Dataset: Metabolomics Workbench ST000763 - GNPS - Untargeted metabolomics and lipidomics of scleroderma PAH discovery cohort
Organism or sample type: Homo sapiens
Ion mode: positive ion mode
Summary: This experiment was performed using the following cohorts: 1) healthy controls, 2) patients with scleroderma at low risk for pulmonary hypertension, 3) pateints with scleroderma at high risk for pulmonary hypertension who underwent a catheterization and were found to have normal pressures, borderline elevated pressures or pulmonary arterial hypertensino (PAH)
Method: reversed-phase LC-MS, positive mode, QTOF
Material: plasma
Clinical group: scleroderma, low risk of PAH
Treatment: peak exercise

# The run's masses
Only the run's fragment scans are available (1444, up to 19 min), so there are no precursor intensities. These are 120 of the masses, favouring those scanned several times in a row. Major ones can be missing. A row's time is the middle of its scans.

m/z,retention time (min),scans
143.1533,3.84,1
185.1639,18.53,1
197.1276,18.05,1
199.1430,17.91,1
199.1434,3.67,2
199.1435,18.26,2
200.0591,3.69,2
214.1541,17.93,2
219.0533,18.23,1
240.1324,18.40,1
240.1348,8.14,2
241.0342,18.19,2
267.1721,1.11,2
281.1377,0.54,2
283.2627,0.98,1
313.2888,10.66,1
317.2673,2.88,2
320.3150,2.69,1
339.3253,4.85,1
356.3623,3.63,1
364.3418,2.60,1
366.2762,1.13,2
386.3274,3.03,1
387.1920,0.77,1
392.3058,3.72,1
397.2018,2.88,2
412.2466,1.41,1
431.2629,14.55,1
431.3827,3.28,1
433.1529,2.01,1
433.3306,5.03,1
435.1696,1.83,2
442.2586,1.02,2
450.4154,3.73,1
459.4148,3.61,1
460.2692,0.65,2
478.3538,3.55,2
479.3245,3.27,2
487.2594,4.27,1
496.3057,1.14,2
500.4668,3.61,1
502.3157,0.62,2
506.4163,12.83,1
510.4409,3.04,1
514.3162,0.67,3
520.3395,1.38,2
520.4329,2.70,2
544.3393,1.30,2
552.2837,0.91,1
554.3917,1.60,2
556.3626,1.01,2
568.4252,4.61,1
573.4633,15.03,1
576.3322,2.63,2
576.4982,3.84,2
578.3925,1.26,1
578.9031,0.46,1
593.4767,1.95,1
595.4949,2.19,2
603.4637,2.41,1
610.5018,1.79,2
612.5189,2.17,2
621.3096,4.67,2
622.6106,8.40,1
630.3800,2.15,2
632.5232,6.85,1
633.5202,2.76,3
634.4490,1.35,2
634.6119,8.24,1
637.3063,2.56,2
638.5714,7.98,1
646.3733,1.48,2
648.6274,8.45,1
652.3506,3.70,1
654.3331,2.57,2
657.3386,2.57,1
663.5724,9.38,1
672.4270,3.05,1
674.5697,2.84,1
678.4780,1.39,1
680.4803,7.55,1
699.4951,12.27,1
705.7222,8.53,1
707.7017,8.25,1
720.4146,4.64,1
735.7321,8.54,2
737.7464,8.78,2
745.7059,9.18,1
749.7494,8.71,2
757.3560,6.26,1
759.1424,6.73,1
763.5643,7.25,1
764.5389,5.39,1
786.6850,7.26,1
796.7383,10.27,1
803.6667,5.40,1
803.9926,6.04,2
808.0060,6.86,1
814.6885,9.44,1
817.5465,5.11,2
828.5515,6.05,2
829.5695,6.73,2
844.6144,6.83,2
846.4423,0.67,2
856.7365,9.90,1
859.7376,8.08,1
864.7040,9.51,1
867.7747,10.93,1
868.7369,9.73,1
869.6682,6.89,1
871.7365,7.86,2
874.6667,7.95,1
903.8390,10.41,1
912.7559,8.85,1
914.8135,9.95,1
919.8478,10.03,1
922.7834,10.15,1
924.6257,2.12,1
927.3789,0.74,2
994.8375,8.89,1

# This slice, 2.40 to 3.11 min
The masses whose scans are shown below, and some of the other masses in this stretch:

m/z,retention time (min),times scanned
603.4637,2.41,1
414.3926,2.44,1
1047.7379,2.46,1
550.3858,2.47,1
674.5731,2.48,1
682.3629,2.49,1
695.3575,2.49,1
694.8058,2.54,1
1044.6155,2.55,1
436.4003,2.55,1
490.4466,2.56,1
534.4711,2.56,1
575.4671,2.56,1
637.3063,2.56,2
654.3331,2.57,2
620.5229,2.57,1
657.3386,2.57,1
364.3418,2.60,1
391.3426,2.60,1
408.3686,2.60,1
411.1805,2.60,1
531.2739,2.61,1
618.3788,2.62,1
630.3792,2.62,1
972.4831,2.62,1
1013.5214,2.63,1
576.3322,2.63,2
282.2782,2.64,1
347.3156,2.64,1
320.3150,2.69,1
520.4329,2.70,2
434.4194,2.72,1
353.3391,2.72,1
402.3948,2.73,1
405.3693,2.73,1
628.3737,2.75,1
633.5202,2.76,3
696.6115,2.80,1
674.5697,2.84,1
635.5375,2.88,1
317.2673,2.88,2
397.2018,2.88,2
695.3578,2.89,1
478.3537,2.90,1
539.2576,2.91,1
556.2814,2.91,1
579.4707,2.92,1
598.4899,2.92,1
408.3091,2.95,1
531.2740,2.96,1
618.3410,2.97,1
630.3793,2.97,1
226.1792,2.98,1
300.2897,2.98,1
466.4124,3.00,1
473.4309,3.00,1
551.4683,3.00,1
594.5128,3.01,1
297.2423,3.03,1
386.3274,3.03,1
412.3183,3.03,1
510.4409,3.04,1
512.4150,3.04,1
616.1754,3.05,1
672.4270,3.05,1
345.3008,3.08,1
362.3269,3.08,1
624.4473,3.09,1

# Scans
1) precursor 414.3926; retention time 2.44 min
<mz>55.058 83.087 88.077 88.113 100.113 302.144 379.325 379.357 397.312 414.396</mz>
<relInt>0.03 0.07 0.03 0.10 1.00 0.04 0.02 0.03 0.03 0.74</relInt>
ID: Fragments with one fitting formula: 100.113 C6H14N+. Tentative formulas, best first: C25H52NO3+ 0.56. The first would be C25H51NO3 as [M+H]+.

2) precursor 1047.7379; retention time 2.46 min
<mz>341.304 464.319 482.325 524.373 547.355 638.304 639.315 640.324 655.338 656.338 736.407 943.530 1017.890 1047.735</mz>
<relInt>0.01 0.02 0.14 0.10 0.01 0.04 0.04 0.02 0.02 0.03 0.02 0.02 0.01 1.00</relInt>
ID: Tentative composition C52H109N2O14P2+. This scan alone may not settle the call.
Peak assignments: 341.304: C21H41O3+; 638.304: C25H54NO13P2+; 640.324: C25H56NO13P2+; 655.338: C25H57N2O13P2+; 1047.735: C52H109N2O14P2+ precursor

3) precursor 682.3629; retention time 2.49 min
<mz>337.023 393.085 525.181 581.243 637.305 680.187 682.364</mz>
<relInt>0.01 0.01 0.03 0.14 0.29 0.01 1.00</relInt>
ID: Neutral losses: C2H7N to 637.305. Tentative formulas, best first: C31H56NO15+ 0.40.

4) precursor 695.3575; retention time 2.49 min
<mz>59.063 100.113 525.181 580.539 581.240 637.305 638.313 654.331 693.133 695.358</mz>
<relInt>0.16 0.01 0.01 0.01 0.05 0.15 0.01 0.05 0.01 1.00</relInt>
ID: Tentative composition C35H57N2O8P2+. This ion alone may not settle the call.
Peak assignments: 100.113: C6H14N+; 525.181: C25H35O8P2+; 581.240: C29H43O8P2+; 637.305: C33H51O8P2+; 654.331: C33H54NO8P2+; 695.358: C35H57N2O8P2+ precursor

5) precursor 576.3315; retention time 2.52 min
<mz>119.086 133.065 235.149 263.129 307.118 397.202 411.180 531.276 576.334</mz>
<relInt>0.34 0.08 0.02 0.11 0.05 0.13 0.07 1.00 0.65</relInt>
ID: Neutral losses: C2H7N to 531.276. Fragments with one fitting formula: 119.086 C9H11+. Tentative formulas, best first: C35H46NO6+ 0.21.

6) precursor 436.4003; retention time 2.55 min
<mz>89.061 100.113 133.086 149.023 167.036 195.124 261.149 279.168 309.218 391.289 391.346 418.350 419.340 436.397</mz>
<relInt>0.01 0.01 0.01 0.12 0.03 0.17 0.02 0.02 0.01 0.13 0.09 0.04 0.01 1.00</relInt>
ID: Tentative composition C24H54NO5+. This scan alone may not settle the call.

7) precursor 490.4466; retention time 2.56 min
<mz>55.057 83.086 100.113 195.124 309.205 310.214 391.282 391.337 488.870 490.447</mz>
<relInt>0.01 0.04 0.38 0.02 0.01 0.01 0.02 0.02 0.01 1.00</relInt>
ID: Fragments with one fitting formula: 100.113 C6H14N+, 83.086 C6H11+. Tentative formulas, best first: C28H60NO5+ 0.48.

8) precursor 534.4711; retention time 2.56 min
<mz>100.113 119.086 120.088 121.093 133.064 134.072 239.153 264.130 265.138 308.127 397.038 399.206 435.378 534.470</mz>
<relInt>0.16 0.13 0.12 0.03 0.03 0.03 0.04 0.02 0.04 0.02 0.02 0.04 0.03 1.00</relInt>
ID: Fragments with one fitting formula: 119.086 C9H11+, 100.113 C6H14N+.

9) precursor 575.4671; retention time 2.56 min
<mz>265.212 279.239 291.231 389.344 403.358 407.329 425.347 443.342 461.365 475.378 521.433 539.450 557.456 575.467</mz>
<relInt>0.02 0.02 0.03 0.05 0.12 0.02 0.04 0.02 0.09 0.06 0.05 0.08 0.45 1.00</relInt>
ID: Tentative composition C36H63O5+. This scan alone may not settle the call.
Peak assignments: 291.231: C19H31O2+; 389.344: C26H45O2+; 403.358: C27H47O2+; 461.365: C29H49O4+; 475.378: C30H51O4+; 521.433: C36H57O2+; 539.450: C36H59O3+; 557.456: C36H61O4+; 575.467: C36H63O5+ precursor

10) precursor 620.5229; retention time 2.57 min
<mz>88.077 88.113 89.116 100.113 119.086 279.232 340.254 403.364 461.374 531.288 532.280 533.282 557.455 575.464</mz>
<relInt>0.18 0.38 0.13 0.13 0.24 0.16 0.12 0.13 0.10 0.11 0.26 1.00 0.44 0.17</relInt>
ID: Neutral losses: C2H7N to 575.464. Fragments with one fitting formula: 119.086 C9H11+, 100.113 C6H14N+, 88.113 C5H14N+.

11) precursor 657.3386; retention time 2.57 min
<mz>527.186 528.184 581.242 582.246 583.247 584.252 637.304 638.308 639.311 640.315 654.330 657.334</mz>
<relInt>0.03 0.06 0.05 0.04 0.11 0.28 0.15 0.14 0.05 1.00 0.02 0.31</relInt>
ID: Neutral losses: NH3 to 640.315. Tentative formulas, best first: C41H45N4O4+ 0.19; C32H53N2O10S+ 0.12; C40H48F2N2O2P+ 0.09.

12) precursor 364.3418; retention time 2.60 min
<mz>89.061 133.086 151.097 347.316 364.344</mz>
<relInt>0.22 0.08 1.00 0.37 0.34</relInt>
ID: Likely 2-[2-(2-tetradecoxyethoxy)ethoxy]ethanol, CCCCCCCCCCCCCCOCCOCCOCCO or a close isomer (C20H42O4, [M+NH4]+). Class: Organooxygen compounds.
Peak assignments: 151.097: C6H15O4+; 347.316: C20H43O4+; 364.344: C20H46NO4+ precursor

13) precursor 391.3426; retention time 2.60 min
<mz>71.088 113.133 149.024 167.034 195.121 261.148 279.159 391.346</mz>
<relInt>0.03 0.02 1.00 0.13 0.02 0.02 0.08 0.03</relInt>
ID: Ion formula C22H47O5+; adduct and structure open. This scan alone may not settle the call.

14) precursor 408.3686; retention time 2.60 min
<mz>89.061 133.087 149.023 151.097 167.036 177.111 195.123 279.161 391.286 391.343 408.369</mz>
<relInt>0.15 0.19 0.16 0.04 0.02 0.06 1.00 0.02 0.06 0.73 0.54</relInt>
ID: Tentatively 2-[2-[2-(2-tetradecoxyethoxy)ethoxy]ethoxy]ethanol, CCCCCCCCCCCCCCOCCOCCOCCOCCO or a related isomer (C22H46O5, [M+NH4]+). Class: Organooxygen compounds.
Peak assignments: 151.097: C6H15O4+; 195.123: C8H19O5+; 391.343: C22H47O5+; 408.369: C22H50NO5+ precursor

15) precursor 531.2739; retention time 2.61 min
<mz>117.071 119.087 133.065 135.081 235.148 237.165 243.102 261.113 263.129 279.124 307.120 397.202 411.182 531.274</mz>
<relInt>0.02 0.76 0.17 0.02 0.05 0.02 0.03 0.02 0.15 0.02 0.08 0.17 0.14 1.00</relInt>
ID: Tentative composition C33H39O6+. This ion alone may not settle the call.
Peak assignments: 119.087: C9H11+; 133.065: C9H9O+; 235.148: C18H19+; 243.102: C15H15O3+; 263.129: C15H19O4+; 307.120: C16H19O6+; 397.202: C24H29O5+; 411.182: C24H27O6+; 531.274: C33H39O6+ precursor

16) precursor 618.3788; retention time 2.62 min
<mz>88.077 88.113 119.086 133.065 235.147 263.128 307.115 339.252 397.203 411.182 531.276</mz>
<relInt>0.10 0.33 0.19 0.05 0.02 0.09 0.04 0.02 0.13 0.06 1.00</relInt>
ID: Fragments with one fitting formula: 119.086 C9H11+, 88.077 C4H10NO+.

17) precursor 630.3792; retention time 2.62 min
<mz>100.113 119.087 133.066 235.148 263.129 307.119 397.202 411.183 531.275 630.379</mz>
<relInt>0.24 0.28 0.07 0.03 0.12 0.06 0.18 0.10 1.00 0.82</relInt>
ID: Fragments with one fitting formula: 119.087 C9H11+. Tentative formulas, best first: C39H52NO6+ 0.16.

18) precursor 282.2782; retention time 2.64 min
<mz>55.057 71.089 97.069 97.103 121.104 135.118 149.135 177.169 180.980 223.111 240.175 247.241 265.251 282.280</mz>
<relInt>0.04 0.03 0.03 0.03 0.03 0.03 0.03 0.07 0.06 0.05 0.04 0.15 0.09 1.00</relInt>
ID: Ion formula C18H36NO+; adduct and structure open.

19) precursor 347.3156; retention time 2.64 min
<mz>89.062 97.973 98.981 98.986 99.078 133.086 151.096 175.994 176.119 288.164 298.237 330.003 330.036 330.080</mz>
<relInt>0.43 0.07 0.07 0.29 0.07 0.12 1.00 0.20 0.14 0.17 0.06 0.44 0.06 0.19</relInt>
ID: Appears at about the same time as scan 12, and the two masses fit one molecule, C20H42O4, as [M+NH4]+ there and [M+H]+ here. Tentatively 2-[2-(2-tetradecoxyethoxy)ethoxy]ethanol, CCCCCCCCCCCCCCOCCOCCOCCO or a related isomer (C20H42O4, [M+H]+).

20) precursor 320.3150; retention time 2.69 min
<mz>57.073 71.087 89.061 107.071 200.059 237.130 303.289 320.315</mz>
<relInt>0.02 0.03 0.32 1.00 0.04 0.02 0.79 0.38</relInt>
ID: Tentatively 2-(2-tetradecoxyethoxy)ethanol, CCCCCCCCCCCCCCOCCOCCO or a related isomer (C18H38O3, [M+NH4]+).
Peak assignments: 107.071: C4H11O3+; 303.289: C18H39O3+; 320.315: C18H42NO3+ precursor

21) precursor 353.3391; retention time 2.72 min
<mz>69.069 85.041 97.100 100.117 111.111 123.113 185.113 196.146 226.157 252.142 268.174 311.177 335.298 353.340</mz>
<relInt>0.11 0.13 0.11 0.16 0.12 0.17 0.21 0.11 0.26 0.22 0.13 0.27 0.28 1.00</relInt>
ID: Tentative composition C23H45O2+. This scan alone may not settle the call.

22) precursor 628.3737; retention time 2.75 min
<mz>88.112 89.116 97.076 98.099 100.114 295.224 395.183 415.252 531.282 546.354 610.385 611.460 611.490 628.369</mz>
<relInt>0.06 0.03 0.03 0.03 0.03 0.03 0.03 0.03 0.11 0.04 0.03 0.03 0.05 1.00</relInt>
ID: Fragments with one fitting formula: 97.076 C5H9N2+, 88.112 C5H14N+.

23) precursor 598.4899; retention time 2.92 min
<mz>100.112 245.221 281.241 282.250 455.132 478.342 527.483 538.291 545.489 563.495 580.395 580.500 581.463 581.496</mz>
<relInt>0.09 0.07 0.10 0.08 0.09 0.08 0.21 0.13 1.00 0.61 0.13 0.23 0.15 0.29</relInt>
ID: Tentative composition C31H68NO9+. This scan alone may not settle the call.

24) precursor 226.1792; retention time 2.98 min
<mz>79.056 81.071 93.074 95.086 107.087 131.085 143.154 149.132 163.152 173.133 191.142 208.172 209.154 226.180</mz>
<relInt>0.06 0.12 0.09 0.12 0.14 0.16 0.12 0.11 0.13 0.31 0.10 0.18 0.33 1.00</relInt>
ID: Ion formula C13H24NO2+; adduct and structure open.
Peak assignments: 95.086: C7H11+; 107.087: C8H11+; 131.085: C10H11+; 149.132: C11H17+; 173.133: C13H17+; 191.142: C13H19O+; 209.154: C13H21O2+; 226.180: C13H24NO2+ precursor

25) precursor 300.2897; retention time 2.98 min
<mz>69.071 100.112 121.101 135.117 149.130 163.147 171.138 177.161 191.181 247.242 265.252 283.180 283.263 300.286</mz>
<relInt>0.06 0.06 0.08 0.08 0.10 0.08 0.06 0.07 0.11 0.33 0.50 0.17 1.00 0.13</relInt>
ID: Ion formula C18H38NO2+; adduct and structure open.
Peak assignments: 121.101: C9H13+; 135.117: C10H15+; 171.138: C10H19O2+; 247.242: C18H31+; 265.252: C18H33O+; 283.263: C18H35O2+; 300.286: C18H38NO2+ precursor

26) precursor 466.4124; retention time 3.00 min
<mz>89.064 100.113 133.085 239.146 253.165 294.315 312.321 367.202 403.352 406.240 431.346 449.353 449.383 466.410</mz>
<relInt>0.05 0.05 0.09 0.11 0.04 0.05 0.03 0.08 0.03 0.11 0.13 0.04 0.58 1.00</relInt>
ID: Fragments with one fitting formula: 100.113 C6H14N+.

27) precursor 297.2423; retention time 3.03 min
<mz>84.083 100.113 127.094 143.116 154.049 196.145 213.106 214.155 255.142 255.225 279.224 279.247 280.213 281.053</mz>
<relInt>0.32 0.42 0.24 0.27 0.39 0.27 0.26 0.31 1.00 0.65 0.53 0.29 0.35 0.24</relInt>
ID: Unknown.

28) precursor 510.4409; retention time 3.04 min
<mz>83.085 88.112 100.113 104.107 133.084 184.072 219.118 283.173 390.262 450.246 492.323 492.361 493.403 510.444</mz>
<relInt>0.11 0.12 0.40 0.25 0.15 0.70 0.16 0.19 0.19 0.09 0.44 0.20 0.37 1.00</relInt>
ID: Fragments with one fitting formula: 104.107 C5H14NO+, 100.113 C6H14N+, 88.112 C5H14N+, 83.085 C6H11+. Often a marker: 104.107 (choline); isomers are possible.

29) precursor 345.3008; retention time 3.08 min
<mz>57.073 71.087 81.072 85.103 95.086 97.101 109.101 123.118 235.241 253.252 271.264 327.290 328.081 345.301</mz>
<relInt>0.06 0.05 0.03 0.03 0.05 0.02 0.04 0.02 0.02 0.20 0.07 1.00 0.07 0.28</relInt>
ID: Ion formula C20H41O4+; adduct and structure open. Class: Glycerolipids.
Peak assignments: 95.086: C7H11+; 109.101: C8H13+; 253.252: C17H33O+; 271.264: C17H35O2+; 327.290: C20H39O3+; 345.301: C20H41O4+ precursor

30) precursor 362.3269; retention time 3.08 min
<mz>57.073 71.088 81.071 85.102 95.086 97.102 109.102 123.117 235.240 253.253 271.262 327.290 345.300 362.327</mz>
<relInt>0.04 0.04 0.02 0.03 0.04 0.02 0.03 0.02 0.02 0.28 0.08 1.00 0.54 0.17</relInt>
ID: Probably MG 17:0, C20H40O4, as [M+NH4]+.
Peak assignments: 253.253: C17H33O+; 271.262: C17H35O2+; 327.290: C20H39O3+; 345.300: C20H41O4+; 362.327: C20H44NO4+ precursor

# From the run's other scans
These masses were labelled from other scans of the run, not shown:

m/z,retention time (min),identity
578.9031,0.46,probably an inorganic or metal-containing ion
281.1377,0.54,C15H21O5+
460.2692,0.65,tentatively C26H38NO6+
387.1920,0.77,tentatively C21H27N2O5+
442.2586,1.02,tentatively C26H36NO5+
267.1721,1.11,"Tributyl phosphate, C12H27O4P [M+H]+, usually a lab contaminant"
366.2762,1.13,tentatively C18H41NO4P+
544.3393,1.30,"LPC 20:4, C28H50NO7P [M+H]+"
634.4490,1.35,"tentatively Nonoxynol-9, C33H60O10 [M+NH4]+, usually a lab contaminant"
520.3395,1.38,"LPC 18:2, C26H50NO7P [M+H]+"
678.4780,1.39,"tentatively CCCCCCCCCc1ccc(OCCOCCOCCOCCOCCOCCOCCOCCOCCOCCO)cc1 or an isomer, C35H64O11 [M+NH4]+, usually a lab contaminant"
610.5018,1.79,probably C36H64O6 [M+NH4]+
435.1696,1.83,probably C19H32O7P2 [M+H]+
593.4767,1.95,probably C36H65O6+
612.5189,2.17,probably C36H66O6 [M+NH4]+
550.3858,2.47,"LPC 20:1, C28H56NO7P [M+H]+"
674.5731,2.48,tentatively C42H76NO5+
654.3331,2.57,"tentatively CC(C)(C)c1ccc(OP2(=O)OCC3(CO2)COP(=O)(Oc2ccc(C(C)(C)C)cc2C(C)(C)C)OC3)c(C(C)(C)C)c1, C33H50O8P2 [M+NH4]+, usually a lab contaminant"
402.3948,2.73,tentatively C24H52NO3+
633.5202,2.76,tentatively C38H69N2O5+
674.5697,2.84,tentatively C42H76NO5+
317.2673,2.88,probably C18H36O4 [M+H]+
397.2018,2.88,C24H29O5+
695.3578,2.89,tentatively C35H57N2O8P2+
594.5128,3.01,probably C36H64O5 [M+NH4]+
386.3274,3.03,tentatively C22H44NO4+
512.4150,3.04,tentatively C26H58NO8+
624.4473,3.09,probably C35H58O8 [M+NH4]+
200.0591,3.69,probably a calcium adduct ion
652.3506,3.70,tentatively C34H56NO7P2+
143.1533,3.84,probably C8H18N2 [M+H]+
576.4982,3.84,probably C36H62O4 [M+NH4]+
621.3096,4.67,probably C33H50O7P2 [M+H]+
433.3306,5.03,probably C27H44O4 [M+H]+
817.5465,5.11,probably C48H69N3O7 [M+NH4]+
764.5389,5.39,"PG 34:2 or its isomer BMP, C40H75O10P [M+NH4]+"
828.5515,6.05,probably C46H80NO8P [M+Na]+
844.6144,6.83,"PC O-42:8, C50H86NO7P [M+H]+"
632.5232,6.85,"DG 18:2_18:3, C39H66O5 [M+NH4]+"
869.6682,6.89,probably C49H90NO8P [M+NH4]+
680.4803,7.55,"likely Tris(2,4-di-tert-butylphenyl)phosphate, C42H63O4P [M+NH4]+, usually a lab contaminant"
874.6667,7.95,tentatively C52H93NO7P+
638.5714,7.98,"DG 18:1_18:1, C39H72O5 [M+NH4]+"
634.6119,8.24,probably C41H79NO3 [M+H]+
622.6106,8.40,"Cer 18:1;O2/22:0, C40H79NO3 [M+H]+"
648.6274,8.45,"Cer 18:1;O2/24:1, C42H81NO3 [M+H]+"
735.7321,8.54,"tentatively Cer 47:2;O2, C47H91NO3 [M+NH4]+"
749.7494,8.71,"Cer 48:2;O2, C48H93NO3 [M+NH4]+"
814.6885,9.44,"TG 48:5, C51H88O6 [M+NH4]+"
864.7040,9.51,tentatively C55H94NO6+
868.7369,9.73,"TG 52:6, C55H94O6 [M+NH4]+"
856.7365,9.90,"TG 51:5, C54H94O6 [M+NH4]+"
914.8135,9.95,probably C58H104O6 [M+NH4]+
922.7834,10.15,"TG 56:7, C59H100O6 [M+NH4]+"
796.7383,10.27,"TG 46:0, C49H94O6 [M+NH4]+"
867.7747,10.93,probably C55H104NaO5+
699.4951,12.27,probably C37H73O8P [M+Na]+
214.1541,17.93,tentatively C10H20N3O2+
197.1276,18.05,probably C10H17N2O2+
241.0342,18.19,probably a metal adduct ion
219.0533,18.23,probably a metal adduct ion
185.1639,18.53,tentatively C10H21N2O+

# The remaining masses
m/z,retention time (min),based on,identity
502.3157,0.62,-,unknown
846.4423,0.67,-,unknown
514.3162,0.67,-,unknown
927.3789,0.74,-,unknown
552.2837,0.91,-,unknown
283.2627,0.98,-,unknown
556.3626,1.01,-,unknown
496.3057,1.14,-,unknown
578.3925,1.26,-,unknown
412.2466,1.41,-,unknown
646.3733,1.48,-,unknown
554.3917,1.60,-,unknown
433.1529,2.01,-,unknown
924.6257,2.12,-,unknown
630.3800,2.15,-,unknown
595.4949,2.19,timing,probably [M+H]+ of the molecule that gives 612.5189 (C36H66O6)
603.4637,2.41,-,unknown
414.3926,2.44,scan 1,unknown
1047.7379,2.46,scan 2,tentatively C52H109N2O14P2+
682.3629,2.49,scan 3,unknown
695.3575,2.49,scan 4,tentatively C35H57N2O8P2+
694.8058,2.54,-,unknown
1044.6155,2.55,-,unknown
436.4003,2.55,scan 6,tentatively C24H54NO5+
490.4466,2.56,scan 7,unknown
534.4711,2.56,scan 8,unknown
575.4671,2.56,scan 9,tentatively C36H63O5+
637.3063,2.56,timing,"probably [M+H]+ of the molecule that gives 654.3331 (C33H50O8P2), usually a lab contaminant"
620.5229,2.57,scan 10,unknown
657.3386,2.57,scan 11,unknown
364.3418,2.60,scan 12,"likely 2-[2-(2-tetradecoxyethoxy)ethoxy]ethanol or an isomer, C20H42O4 [M+NH4]+, usually a lab contaminant"
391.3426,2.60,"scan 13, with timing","probably [M+H]+ of the molecule that gives 408.3686 (C22H46O5), usually a lab contaminant"
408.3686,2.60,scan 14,"tentatively 2-[2-[2-(2-tetradecoxyethoxy)ethoxy]ethoxy]ethanol or an isomer, C22H46O5 [M+NH4]+, usually a lab contaminant"
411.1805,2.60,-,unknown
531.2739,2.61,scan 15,tentatively C33H39O6+
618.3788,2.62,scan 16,unknown
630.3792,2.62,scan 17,unknown
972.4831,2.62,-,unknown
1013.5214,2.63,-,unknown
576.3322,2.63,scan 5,unknown
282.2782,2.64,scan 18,probably C18H36NO+
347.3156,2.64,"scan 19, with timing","probably [M+H]+ of the molecule that gives 364.3418 (likely 2-[2-(2-tetradecoxyethoxy)ethoxy]ethanol or an isomer), usually a lab contaminant"
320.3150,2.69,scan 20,"tentatively 2-(2-tetradecoxyethoxy)ethanol or an isomer, C18H38O3 [M+NH4]+, usually a lab contaminant"
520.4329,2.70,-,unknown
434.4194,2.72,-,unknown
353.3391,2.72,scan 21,tentatively C23H45O2+
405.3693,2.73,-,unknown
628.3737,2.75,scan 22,unknown
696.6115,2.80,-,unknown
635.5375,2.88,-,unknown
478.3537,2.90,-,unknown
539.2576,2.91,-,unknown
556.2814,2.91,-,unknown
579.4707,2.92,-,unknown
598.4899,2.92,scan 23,tentatively C31H68NO9+
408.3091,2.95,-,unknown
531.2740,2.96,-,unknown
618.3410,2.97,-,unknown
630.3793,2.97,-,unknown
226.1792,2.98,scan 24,C13H24NO2+
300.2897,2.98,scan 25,C18H38NO2+
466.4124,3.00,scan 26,unknown
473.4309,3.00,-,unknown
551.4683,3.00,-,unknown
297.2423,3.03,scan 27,unknown
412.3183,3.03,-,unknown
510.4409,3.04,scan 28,unknown
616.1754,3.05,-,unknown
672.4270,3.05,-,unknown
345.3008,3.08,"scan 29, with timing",probably [M+H]+ of the molecule that gives 362.3269 (likely MG 17:0)
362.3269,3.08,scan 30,"likely MG 17:0, C20H40O4 [M+NH4]+"
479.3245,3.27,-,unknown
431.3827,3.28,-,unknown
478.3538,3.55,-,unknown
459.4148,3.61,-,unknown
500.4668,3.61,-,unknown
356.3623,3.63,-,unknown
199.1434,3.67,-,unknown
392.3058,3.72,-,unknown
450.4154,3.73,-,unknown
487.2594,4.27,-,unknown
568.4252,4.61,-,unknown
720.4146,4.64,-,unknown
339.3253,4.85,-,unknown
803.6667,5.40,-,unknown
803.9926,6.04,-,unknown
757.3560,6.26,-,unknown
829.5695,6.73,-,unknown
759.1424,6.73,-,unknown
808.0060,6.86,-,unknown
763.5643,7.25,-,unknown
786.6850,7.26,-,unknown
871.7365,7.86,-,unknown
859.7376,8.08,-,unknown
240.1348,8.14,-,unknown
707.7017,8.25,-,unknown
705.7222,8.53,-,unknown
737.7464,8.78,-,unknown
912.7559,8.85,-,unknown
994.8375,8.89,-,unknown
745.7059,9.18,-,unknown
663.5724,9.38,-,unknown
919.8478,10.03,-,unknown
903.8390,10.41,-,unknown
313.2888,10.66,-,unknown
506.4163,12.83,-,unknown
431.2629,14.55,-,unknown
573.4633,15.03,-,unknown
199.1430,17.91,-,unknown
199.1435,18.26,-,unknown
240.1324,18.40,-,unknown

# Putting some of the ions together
- At 2.17 min, 2 masses probably come from one molecule, C36H66O6: 612.5189 [M+NH4]+ and 595.4949 [M+H]+.
- At 2.57 min, 2 masses probably come from one molecule, tentatively CC(C)(C)c1ccc(OP2(=O)OCC3(CO2)COP(=O)(Oc2ccc(C(C)(C)C)cc2C(C)(C)C)OC3)c(C(C)(C)C)c1 (C33H50O8P2), usually a lab contaminant: 654.3331 [M+NH4]+ and 637.3063 [M+H]+.
- At 2.60 min, 2 masses probably come from one molecule, likely 2-[2-(2-tetradecoxyethoxy)ethoxy]ethanol or an isomer (C20H42O4), usually a lab contaminant: 364.3418 [M+NH4]+ and 347.3156 [M+H]+.
- At 2.60 min, 2 masses probably come from one molecule, tentatively 2-[2-[2-(2-tetradecoxyethoxy)ethoxy]ethoxy]ethanol or an isomer (C22H46O5), usually a lab contaminant: 408.3686 [M+NH4]+ and 391.3426 [M+H]+.
- At 3.08 min, 2 masses probably come from one molecule, likely MG 17:0 (C20H40O4): 362.3269 [M+NH4]+ and 345.3008 [M+H]+.